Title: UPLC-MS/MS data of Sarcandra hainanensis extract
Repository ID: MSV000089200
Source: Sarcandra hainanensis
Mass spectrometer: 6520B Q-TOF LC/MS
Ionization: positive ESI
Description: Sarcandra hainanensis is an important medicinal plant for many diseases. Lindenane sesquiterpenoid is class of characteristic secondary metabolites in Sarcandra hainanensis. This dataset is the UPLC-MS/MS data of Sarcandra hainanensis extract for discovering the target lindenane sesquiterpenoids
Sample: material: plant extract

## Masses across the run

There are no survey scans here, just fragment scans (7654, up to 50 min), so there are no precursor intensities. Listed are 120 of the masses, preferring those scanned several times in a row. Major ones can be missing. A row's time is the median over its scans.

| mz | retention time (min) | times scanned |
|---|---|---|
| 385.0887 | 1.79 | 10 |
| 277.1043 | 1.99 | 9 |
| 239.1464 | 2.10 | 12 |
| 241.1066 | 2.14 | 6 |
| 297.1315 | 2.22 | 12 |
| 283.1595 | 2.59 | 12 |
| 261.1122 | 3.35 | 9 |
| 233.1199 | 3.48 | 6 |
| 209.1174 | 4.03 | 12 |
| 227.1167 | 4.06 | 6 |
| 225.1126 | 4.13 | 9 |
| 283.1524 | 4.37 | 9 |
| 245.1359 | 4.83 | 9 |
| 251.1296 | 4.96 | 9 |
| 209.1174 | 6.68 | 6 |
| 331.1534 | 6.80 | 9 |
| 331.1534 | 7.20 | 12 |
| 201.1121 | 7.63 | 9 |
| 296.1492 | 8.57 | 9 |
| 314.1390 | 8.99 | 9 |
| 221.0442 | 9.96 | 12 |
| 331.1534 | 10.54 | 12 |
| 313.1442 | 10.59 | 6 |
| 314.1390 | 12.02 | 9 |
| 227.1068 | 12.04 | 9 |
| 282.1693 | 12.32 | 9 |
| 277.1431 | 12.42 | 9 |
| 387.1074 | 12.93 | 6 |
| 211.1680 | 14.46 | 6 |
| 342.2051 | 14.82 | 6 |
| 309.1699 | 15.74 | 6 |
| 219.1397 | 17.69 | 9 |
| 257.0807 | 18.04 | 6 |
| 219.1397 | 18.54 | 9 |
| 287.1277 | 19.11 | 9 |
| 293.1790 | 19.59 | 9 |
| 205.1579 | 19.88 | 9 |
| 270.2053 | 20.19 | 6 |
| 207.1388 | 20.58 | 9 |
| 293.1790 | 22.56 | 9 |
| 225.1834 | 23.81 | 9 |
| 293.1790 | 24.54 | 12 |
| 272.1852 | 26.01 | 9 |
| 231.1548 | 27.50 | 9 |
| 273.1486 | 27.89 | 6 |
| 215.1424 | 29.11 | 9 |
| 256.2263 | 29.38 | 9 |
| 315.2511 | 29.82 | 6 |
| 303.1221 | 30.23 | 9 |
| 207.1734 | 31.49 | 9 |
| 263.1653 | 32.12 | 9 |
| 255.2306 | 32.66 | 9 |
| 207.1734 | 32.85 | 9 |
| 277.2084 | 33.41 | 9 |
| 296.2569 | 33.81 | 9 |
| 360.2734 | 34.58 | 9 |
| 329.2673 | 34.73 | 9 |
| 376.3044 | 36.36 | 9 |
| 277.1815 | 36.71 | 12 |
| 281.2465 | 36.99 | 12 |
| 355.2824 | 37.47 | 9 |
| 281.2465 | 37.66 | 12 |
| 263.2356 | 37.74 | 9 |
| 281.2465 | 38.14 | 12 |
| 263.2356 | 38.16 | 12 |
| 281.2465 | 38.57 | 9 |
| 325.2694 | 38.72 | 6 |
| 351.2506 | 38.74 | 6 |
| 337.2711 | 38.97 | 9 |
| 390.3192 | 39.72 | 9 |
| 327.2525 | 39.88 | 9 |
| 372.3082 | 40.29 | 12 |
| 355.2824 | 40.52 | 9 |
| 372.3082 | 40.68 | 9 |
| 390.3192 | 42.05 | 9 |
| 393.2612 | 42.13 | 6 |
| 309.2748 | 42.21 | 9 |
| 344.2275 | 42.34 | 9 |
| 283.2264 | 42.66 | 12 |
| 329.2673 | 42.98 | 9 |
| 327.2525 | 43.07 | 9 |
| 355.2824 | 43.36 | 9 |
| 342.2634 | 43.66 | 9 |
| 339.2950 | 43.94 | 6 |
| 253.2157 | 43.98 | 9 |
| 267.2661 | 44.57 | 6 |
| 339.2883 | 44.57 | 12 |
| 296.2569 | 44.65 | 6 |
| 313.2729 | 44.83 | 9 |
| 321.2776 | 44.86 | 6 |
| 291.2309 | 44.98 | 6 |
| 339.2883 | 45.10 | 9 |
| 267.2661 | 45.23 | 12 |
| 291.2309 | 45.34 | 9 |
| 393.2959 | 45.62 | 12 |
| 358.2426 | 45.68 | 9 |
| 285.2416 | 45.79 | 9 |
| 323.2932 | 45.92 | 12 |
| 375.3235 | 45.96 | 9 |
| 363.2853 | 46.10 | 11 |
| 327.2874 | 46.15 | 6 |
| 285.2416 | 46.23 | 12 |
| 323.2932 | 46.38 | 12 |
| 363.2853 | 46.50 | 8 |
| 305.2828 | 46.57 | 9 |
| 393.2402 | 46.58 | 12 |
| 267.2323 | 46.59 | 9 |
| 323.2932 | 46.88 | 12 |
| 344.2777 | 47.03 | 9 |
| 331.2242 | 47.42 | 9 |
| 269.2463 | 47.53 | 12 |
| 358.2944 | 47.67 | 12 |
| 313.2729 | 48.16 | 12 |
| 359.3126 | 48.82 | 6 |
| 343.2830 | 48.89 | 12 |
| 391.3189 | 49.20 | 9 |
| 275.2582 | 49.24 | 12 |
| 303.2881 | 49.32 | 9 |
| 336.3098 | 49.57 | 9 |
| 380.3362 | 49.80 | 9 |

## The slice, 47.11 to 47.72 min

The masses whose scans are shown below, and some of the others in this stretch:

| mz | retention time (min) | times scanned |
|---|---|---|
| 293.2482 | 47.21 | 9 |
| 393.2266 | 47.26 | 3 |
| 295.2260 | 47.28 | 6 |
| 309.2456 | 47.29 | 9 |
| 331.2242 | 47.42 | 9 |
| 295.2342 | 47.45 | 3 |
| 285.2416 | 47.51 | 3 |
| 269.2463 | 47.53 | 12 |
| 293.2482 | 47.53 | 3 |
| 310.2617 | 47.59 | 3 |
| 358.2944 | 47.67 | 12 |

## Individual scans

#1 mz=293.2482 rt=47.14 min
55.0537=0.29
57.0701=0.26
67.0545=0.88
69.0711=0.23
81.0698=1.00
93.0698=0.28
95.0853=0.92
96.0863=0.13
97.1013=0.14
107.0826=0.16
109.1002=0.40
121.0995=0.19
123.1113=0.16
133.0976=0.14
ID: Tentatively the lipid FA 18:3 methyl ester (C19H32O2, [M+H]+). Estimated probability 0.57.
Assigned peaks: 55.0537 = C4H7+; 57.0701 = C4H9+; 67.0545 = C5H7+; 81.0698 = C6H9+; 93.0698 = C7H9+; 95.0853 = C7H11+; 97.1013 = C7H13+; 109.1002 = C8H13+

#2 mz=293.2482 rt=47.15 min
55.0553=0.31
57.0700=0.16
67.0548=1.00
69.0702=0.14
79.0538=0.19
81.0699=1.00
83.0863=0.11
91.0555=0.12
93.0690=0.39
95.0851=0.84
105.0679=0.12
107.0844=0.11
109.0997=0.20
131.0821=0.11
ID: Tentatively the lipid FA 18:3 methyl ester (C19H32O2, [M+H]+). Estimated probability 0.57.
Assigned peaks: 55.0553 = C4H7+; 57.0700 = C4H9+; 67.0548 = C5H7+; 69.0702 = C5H9+; 79.0538 = C6H7+; 81.0699 = C6H9+; 83.0863 = C6H11+; 93.0690 = C7H9+; 95.0851 = C7H11+; 105.0679 = C8H9+; 107.0844 = C8H11+; 109.0997 = C8H13+

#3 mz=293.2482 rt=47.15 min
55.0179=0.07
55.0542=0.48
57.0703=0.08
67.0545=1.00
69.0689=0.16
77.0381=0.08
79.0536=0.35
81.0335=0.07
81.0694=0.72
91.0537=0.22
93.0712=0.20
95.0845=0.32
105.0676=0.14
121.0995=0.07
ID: Tentatively the lipid FA 18:3 methyl ester (C19H32O2, [M+H]+). Estimated probability 0.51.
Assigned peaks: 55.0179 = C3H3O+; 55.0542 = C4H7+; 57.0703 = C4H9+; 67.0545 = C5H7+; 69.0689 = C5H9+; 77.0381 = C6H5+; 79.0536 = C6H7+; 81.0335 = C5H5O+; 81.0694 = C6H9+; 91.0537 = C7H7+; 95.0845 = C7H11+

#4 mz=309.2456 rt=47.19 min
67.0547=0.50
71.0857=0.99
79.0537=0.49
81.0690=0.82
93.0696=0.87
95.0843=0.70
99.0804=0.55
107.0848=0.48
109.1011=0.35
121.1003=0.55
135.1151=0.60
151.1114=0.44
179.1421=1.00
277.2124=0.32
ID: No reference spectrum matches. Formula: undetermined. By mass alone: 109.1011 C8H13+, 93.0696 C7H9+, 71.0857 C5H11+, 67.0547 C5H7+.

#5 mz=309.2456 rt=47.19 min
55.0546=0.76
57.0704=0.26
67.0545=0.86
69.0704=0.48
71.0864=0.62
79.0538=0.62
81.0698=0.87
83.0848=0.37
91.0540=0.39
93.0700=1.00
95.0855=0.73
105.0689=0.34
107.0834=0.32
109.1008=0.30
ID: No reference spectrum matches. Formula: undetermined. By mass alone: 109.1008 C8H13+, 95.0855 C7H11+, 93.0700 C7H9+, 91.0540 C7H7+, 83.0848 C6H11+, 81.0698 C6H9+, 71.0864 C5H11+, 69.0704 C5H9+, 67.0545 C5H7+, 57.0704 C4H9+, 55.0546 C4H7+. Commonly read as 91.0540 (benzyl or tropylium), though other structures fit.

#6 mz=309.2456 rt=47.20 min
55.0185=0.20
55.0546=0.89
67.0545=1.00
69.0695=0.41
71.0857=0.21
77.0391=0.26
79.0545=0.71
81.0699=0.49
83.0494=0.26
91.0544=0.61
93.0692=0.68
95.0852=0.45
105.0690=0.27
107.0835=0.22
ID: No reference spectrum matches. Formula: undetermined. By mass alone: 95.0852 C7H11+, 91.0544 C7H7+, 81.0699 C6H9+, 79.0545 C6H7+, 77.0391 C6H5+, 71.0857 C5H11+, 69.0695 C5H9+, 67.0545 C5H7+, 55.0546 C4H7+, 55.0185 C3H3O+. Commonly read as 91.0544 (benzyl or tropylium), though other structures fit.

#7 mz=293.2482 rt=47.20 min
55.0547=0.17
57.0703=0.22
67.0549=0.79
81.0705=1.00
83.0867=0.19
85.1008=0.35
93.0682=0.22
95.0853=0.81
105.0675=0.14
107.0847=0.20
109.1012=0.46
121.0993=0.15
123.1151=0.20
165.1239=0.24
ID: Tentatively the lipid FA 18:3 methyl ester (C19H32O2, [M+H]+). Estimated probability 0.57.
Assigned peaks: 55.0547 = C4H7+; 57.0703 = C4H9+; 67.0549 = C5H7+; 81.0705 = C6H9+; 85.1008 = C6H13+; 93.0682 = C7H9+; 95.0853 = C7H11+; 107.0847 = C8H11+; 109.1012 = C8H13+; 123.1151 = C9H15+

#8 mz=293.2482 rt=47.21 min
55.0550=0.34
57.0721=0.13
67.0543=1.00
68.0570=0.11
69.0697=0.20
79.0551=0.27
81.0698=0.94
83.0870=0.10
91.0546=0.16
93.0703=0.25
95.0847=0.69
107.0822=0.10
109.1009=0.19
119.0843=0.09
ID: Tentatively the lipid FA 18:3 methyl ester (C19H32O2, [M+H]+). Estimated probability 0.57.
Assigned peaks: 55.0550 = C4H7+; 67.0543 = C5H7+; 69.0697 = C5H9+; 79.0551 = C6H7+; 81.0698 = C6H9+; 91.0546 = C7H7+; 93.0703 = C7H9+; 95.0847 = C7H11+; 109.1009 = C8H13+; 119.0843 = C9H11+

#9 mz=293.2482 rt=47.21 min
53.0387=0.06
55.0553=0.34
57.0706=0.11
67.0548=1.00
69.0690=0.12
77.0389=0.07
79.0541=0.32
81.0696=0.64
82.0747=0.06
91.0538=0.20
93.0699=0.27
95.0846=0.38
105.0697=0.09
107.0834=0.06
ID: Tentatively the lipid FA 18:3 methyl ester (C19H32O2, [M+H]+). Estimated probability 0.52.
Assigned peaks: 53.0387 = C4H5+; 55.0553 = C4H7+; 57.0706 = C4H9+; 67.0548 = C5H7+; 69.0690 = C5H9+; 77.0389 = C6H5+; 79.0541 = C6H7+; 81.0696 = C6H9+; 91.0538 = C7H7+; 93.0699 = C7H9+; 95.0846 = C7H11+; 105.0697 = C8H9+

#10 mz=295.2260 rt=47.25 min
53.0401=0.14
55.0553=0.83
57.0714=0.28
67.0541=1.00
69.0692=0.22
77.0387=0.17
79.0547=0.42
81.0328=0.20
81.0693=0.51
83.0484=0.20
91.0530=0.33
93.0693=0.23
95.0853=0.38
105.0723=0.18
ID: Likely formula C18H30O3 ([M+H]+, ion C18H31O3+). Estimated probability 0.72.
Assigned peaks: 55.0553 = C4H7+; 67.0541 = C5H7+; 69.0692 = C5H9+; 77.0387 = C6H5+; 79.0547 = C6H7+; 81.0328 = C5H5O+; 81.0693 = C6H9+; 83.0484 = C5H7O+; 91.0530 = C7H7+; 93.0693 = C7H9+; 95.0853 = C7H11+

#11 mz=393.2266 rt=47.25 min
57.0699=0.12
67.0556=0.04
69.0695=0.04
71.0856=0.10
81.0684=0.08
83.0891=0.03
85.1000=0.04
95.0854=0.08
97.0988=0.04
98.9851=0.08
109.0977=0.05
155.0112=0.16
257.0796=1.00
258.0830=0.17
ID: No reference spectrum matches. Formula: undetermined. By mass alone: 95.0854 C7H11+, 71.0856 C5H11+, 57.0699 C4H9+.

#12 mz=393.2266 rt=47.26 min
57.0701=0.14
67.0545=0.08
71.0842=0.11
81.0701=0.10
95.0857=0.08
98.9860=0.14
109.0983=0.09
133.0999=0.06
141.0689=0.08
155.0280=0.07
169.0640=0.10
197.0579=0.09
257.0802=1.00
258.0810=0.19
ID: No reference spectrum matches. Formula: undetermined. By mass alone: 95.0857 C7H11+, 81.0701 C6H9+, 71.0842 C5H11+, 67.0545 C5H7+, 57.0701 C4H9+.

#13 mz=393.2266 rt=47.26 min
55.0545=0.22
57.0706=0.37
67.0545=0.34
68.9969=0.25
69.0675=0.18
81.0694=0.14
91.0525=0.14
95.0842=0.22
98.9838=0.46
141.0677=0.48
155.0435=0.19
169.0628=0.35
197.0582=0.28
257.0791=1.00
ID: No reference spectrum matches. Formula: undetermined. By mass alone: 67.0545 C5H7+, 57.0706 C4H9+, 55.0545 C4H7+.

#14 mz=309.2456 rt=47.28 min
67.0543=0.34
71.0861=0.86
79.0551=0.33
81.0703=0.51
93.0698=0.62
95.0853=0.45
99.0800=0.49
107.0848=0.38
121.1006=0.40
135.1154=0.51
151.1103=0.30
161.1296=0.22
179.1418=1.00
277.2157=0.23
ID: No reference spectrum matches. Formula: undetermined. By mass alone: 95.0853 C7H11+, 93.0698 C7H9+, 81.0703 C6H9+, 79.0551 C6H7+, 71.0861 C5H11+, 67.0543 C5H7+.

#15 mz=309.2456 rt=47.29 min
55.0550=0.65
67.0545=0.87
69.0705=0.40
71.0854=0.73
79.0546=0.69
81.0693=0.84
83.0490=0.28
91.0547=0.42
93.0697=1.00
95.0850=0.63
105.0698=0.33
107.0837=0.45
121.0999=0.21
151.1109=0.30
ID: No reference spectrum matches. Formula: undetermined. By mass alone: 105.0698 C8H9+, 95.0850 C7H11+, 93.0697 C7H9+, 91.0547 C7H7+, 79.0546 C6H7+, 71.0854 C5H11+, 69.0705 C5H9+, 67.0545 C5H7+, 55.0550 C4H7+. Commonly read as 91.0547 (benzyl or tropylium), though other structures fit.

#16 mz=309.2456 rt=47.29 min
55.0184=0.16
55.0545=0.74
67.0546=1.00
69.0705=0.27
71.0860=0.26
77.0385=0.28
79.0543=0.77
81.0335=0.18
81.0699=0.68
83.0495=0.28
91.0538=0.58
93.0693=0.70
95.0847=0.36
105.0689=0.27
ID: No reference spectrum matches. Formula: undetermined. By mass alone: 91.0538 C7H7+, 81.0699 C6H9+, 79.0543 C6H7+, 77.0385 C6H5+, 71.0860 C5H11+, 69.0705 C5H9+, 67.0546 C5H7+, 55.0545 C4H7+, 55.0184 C3H3O+. Commonly read as 91.0538 (benzyl or tropylium), though other structures fit.

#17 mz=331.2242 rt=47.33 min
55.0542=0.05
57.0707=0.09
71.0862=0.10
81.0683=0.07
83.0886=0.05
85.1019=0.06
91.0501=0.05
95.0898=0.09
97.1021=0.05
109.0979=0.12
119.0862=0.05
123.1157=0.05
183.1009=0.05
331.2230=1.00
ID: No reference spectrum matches. Formula: undetermined. By mass alone: 97.1021 C7H13+, 85.1019 C6H13+, 71.0862 C5H11+, 57.0707 C4H9+, 55.0542 C4H7+.

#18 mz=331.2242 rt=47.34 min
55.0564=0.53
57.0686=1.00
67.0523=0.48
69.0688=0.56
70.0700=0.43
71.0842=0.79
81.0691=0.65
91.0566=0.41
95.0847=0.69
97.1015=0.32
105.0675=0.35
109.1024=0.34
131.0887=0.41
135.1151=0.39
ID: Tentative composition C21H31O3+.

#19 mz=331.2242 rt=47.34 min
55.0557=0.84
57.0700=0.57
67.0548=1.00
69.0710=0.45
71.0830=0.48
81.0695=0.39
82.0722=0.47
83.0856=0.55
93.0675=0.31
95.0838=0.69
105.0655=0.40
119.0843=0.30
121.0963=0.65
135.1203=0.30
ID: Tentative composition C21H31O3+.

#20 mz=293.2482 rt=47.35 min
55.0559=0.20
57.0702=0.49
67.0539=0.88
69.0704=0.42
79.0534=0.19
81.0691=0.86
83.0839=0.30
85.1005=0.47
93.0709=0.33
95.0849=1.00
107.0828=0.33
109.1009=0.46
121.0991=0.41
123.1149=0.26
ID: Tentatively the lipid FA 18:3 methyl ester (C19H32O2, [M+H]+). Estimated probability 0.56.
Assigned peaks: 57.0702 = C4H9+; 67.0539 = C5H7+; 69.0704 = C5H9+; 79.0534 = C6H7+; 81.0691 = C6H9+; 83.0839 = C6H11+; 85.1005 = C6H13+; 93.0709 = C7H9+; 95.0849 = C7H11+; 109.1009 = C8H13+; 123.1149 = C9H15+

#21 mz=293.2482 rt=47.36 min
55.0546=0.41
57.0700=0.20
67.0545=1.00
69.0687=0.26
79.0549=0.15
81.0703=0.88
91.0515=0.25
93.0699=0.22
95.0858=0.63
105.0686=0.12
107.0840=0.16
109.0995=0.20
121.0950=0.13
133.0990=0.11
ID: Tentatively the lipid FA 18:3 methyl ester (C19H32O2, [M+H]+). Estimated probability 0.56.
Assigned peaks: 55.0546 = C4H7+; 57.0700 = C4H9+; 67.0545 = C5H7+; 69.0687 = C5H9+; 79.0549 = C6H7+; 81.0703 = C6H9+; 93.0699 = C7H9+; 95.0858 = C7H11+; 105.0686 = C8H9+; 107.0840 = C8H11+; 109.0995 = C8H13+

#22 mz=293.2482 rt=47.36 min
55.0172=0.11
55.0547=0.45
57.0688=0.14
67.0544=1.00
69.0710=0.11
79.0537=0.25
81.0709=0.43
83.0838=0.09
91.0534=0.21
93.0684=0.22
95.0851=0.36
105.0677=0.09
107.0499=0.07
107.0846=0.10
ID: Tentatively the lipid FA 18:3 methyl ester (C19H32O2, [M+H]+). Estimated probability 0.51.
Assigned peaks: 55.0172 = C3H3O+; 55.0547 = C4H7+; 57.0688 = C4H9+; 67.0544 = C5H7+; 69.0710 = C5H9+; 79.0537 = C6H7+; 81.0709 = C6H9+; 83.0838 = C6H11+; 91.0534 = C7H7+; 93.0684 = C7H9+; 95.0851 = C7H11+; 107.0499 = C7H7O+; 107.0846 = C8H11+

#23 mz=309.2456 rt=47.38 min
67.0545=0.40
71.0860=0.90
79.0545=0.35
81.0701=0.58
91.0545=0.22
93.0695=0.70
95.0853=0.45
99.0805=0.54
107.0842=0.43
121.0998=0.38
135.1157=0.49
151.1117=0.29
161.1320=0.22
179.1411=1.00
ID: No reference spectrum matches. Formula: undetermined. By mass alone: 95.0853 C7H11+, 93.0695 C7H9+, 91.0545 C7H7+, 81.0701 C6H9+, 79.0545 C6H7+, 71.0860 C5H11+, 67.0545 C5H7+. Commonly read as 91.0545 (benzyl or tropylium), though other structures fit.

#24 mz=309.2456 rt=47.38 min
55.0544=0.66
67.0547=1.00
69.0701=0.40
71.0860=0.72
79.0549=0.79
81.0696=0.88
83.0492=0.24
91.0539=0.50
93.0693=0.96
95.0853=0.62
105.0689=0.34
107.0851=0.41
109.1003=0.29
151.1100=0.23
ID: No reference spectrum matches. Formula: undetermined. By mass alone: 107.0851 C8H11+, 95.0853 C7H11+, 91.0539 C7H7+, 81.0696 C6H9+, 79.0549 C6H7+, 71.0860 C5H11+, 69.0701 C5H9+, 67.0547 C5H7+, 55.0544 C4H7+. Commonly read as 91.0539 (benzyl or tropylium), though other structures fit.

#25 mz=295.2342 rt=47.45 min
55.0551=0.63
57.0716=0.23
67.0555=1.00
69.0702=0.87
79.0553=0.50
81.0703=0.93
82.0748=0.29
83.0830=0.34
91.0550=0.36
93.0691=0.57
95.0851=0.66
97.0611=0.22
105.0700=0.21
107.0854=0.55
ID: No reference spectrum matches. Formula: undetermined. By mass alone: 95.0851 C7H11+, 81.0703 C6H9+, 79.0553 C6H7+, 69.0702 C5H9+, 55.0551 C4H7+.

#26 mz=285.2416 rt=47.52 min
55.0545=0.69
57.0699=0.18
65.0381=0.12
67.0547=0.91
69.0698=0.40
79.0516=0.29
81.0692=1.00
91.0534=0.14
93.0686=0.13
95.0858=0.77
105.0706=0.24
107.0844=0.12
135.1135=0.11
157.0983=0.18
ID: Tentative composition C17H33O3+. Estimated probability 0.80.
Assigned peaks: 55.0545 = C4H7+; 57.0699 = C4H9+; 65.0381 = C5H5+; 67.0547 = C5H7+; 69.0698 = C5H9+; 81.0692 = C6H9+; 91.0534 = C7H7+; 93.0686 = C7H9+; 95.0858 = C7H11+; 105.0706 = C8H9+; 107.0844 = C8H11+
Ranked candidates for C17H32O3 [M+H]+: Avocadyne, C#CCCCCCCCCCCCC(O)CC(O)CO (0.10); something else (0.90)

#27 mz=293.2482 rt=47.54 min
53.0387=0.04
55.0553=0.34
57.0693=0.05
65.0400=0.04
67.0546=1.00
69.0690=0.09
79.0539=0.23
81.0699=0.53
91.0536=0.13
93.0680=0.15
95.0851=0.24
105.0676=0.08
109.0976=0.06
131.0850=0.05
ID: Tentatively the lipid FA 18:3 methyl ester (C19H32O2, [M+H]+). Estimated probability 0.52.
Assigned peaks: 53.0387 = C4H5+; 55.0553 = C4H7+; 57.0693 = C4H9+; 67.0546 = C5H7+; 69.0690 = C5H9+; 79.0539 = C6H7+; 81.0699 = C6H9+; 91.0536 = C7H7+; 93.0680 = C7H9+; 95.0851 = C7H11+

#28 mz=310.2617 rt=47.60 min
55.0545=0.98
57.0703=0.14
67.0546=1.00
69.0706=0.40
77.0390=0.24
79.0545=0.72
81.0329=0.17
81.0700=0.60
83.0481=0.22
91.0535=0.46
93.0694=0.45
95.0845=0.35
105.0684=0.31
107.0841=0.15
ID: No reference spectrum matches. Formula: undetermined. By mass alone: 93.0694 C7H9+, 81.0700 C6H9+, 79.0545 C6H7+, 77.0390 C6H5+, 69.0706 C5H9+, 67.0546 C5H7+, 57.0703 C4H9+, 55.0545 C4H7+.

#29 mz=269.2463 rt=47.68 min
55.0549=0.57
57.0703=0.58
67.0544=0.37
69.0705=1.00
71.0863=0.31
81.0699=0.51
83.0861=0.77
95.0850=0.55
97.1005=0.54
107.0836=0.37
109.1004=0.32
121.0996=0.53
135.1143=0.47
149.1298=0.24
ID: Ion formula C17H33O2+; adduct and structure open. Estimated probability 1.00.
Assigned peaks: 55.0549 = C4H7+; 57.0703 = C4H9+; 67.0544 = C5H7+; 69.0705 = C5H9+; 71.0863 = C5H11+; 81.0699 = C6H9+; 83.0861 = C6H11+; 95.0850 = C7H11+; 97.1005 = C7H13+; 107.0836 = C8H11+; 109.1004 = C8H13+
Ranked candidates for C17H34O3 [M+H-H2O]+: methyl 7-hydroxyhexadecanoate, CCCCCCCCCC(O)CCCCCC(=O)OC (0.07); methyl 10-hydroxyhexadecanoate, CCCCCCC(O)CCCCCCCCC(=O)OC (0.07); methyl 8-hydroxyhexadecanoate, CCCCCCCCC(O)CCCCCCC(=O)OC (0.06); methyl 6-hydroxyhexadecanoate, CCCCCCCCCCC(O)CCCCC(=O)OC (0.05); methyl 9-hydroxyhexadecanoate, CCCCCCCC(O)CCCCCCCC(=O)OC (0.03); something else (0.72)

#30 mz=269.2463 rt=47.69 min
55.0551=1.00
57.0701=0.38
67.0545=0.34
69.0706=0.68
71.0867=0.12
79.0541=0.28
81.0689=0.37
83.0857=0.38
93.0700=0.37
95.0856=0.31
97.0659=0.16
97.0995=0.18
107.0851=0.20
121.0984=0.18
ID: Ion formula C17H33O2+; adduct and structure open. Estimated probability 1.00.
Assigned peaks: 55.0551 = C4H7+; 57.0701 = C4H9+; 67.0545 = C5H7+; 69.0706 = C5H9+; 71.0867 = C5H11+; 79.0541 = C6H7+; 81.0689 = C6H9+; 83.0857 = C6H11+; 93.0700 = C7H9+; 95.0856 = C7H11+; 97.0995 = C7H13+; 107.0851 = C8H11+
Ranked candidates for C17H34O3 [M+H-H2O]+: methyl 7-hydroxyhexadecanoate, CCCCCCCCCC(O)CCCCCC(=O)OC (0.07); methyl 10-hydroxyhexadecanoate, CCCCCCC(O)CCCCCCCCC(=O)OC (0.07); methyl 8-hydroxyhexadecanoate, CCCCCCCCC(O)CCCCCCC(=O)OC (0.06); methyl 6-hydroxyhexadecanoate, CCCCCCCCCCC(O)CCCCC(=O)OC (0.05); methyl 9-hydroxyhexadecanoate, CCCCCCCC(O)CCCCCCCC(=O)OC (0.03); something else (0.72)

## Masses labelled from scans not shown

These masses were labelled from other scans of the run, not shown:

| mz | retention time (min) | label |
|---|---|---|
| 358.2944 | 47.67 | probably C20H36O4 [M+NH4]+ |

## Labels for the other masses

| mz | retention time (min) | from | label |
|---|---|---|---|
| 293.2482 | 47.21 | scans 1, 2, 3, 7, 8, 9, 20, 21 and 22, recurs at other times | tentatively FA 18:3 methyl ester, C19H32O2 [M+H]+ (perhaps background, or a peak's tail) |
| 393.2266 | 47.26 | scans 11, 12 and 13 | unassigned |
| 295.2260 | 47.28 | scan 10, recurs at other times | probably C18H30O3 [M+H]+ (perhaps background, or a peak's tail) |
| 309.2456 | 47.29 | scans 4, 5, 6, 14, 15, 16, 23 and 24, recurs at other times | unassigned (perhaps background, or a peak's tail) |
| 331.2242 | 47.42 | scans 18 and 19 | tentatively C21H31O3+ |
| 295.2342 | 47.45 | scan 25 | unassigned |
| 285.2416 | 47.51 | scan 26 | tentatively C17H33O3+ |
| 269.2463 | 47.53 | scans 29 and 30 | C17H33O2+ |
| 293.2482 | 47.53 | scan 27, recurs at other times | tentatively FA 18:3 methyl ester, C19H32O2 [M+H]+ (perhaps background, or a peak's tail) |
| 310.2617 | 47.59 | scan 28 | unassigned |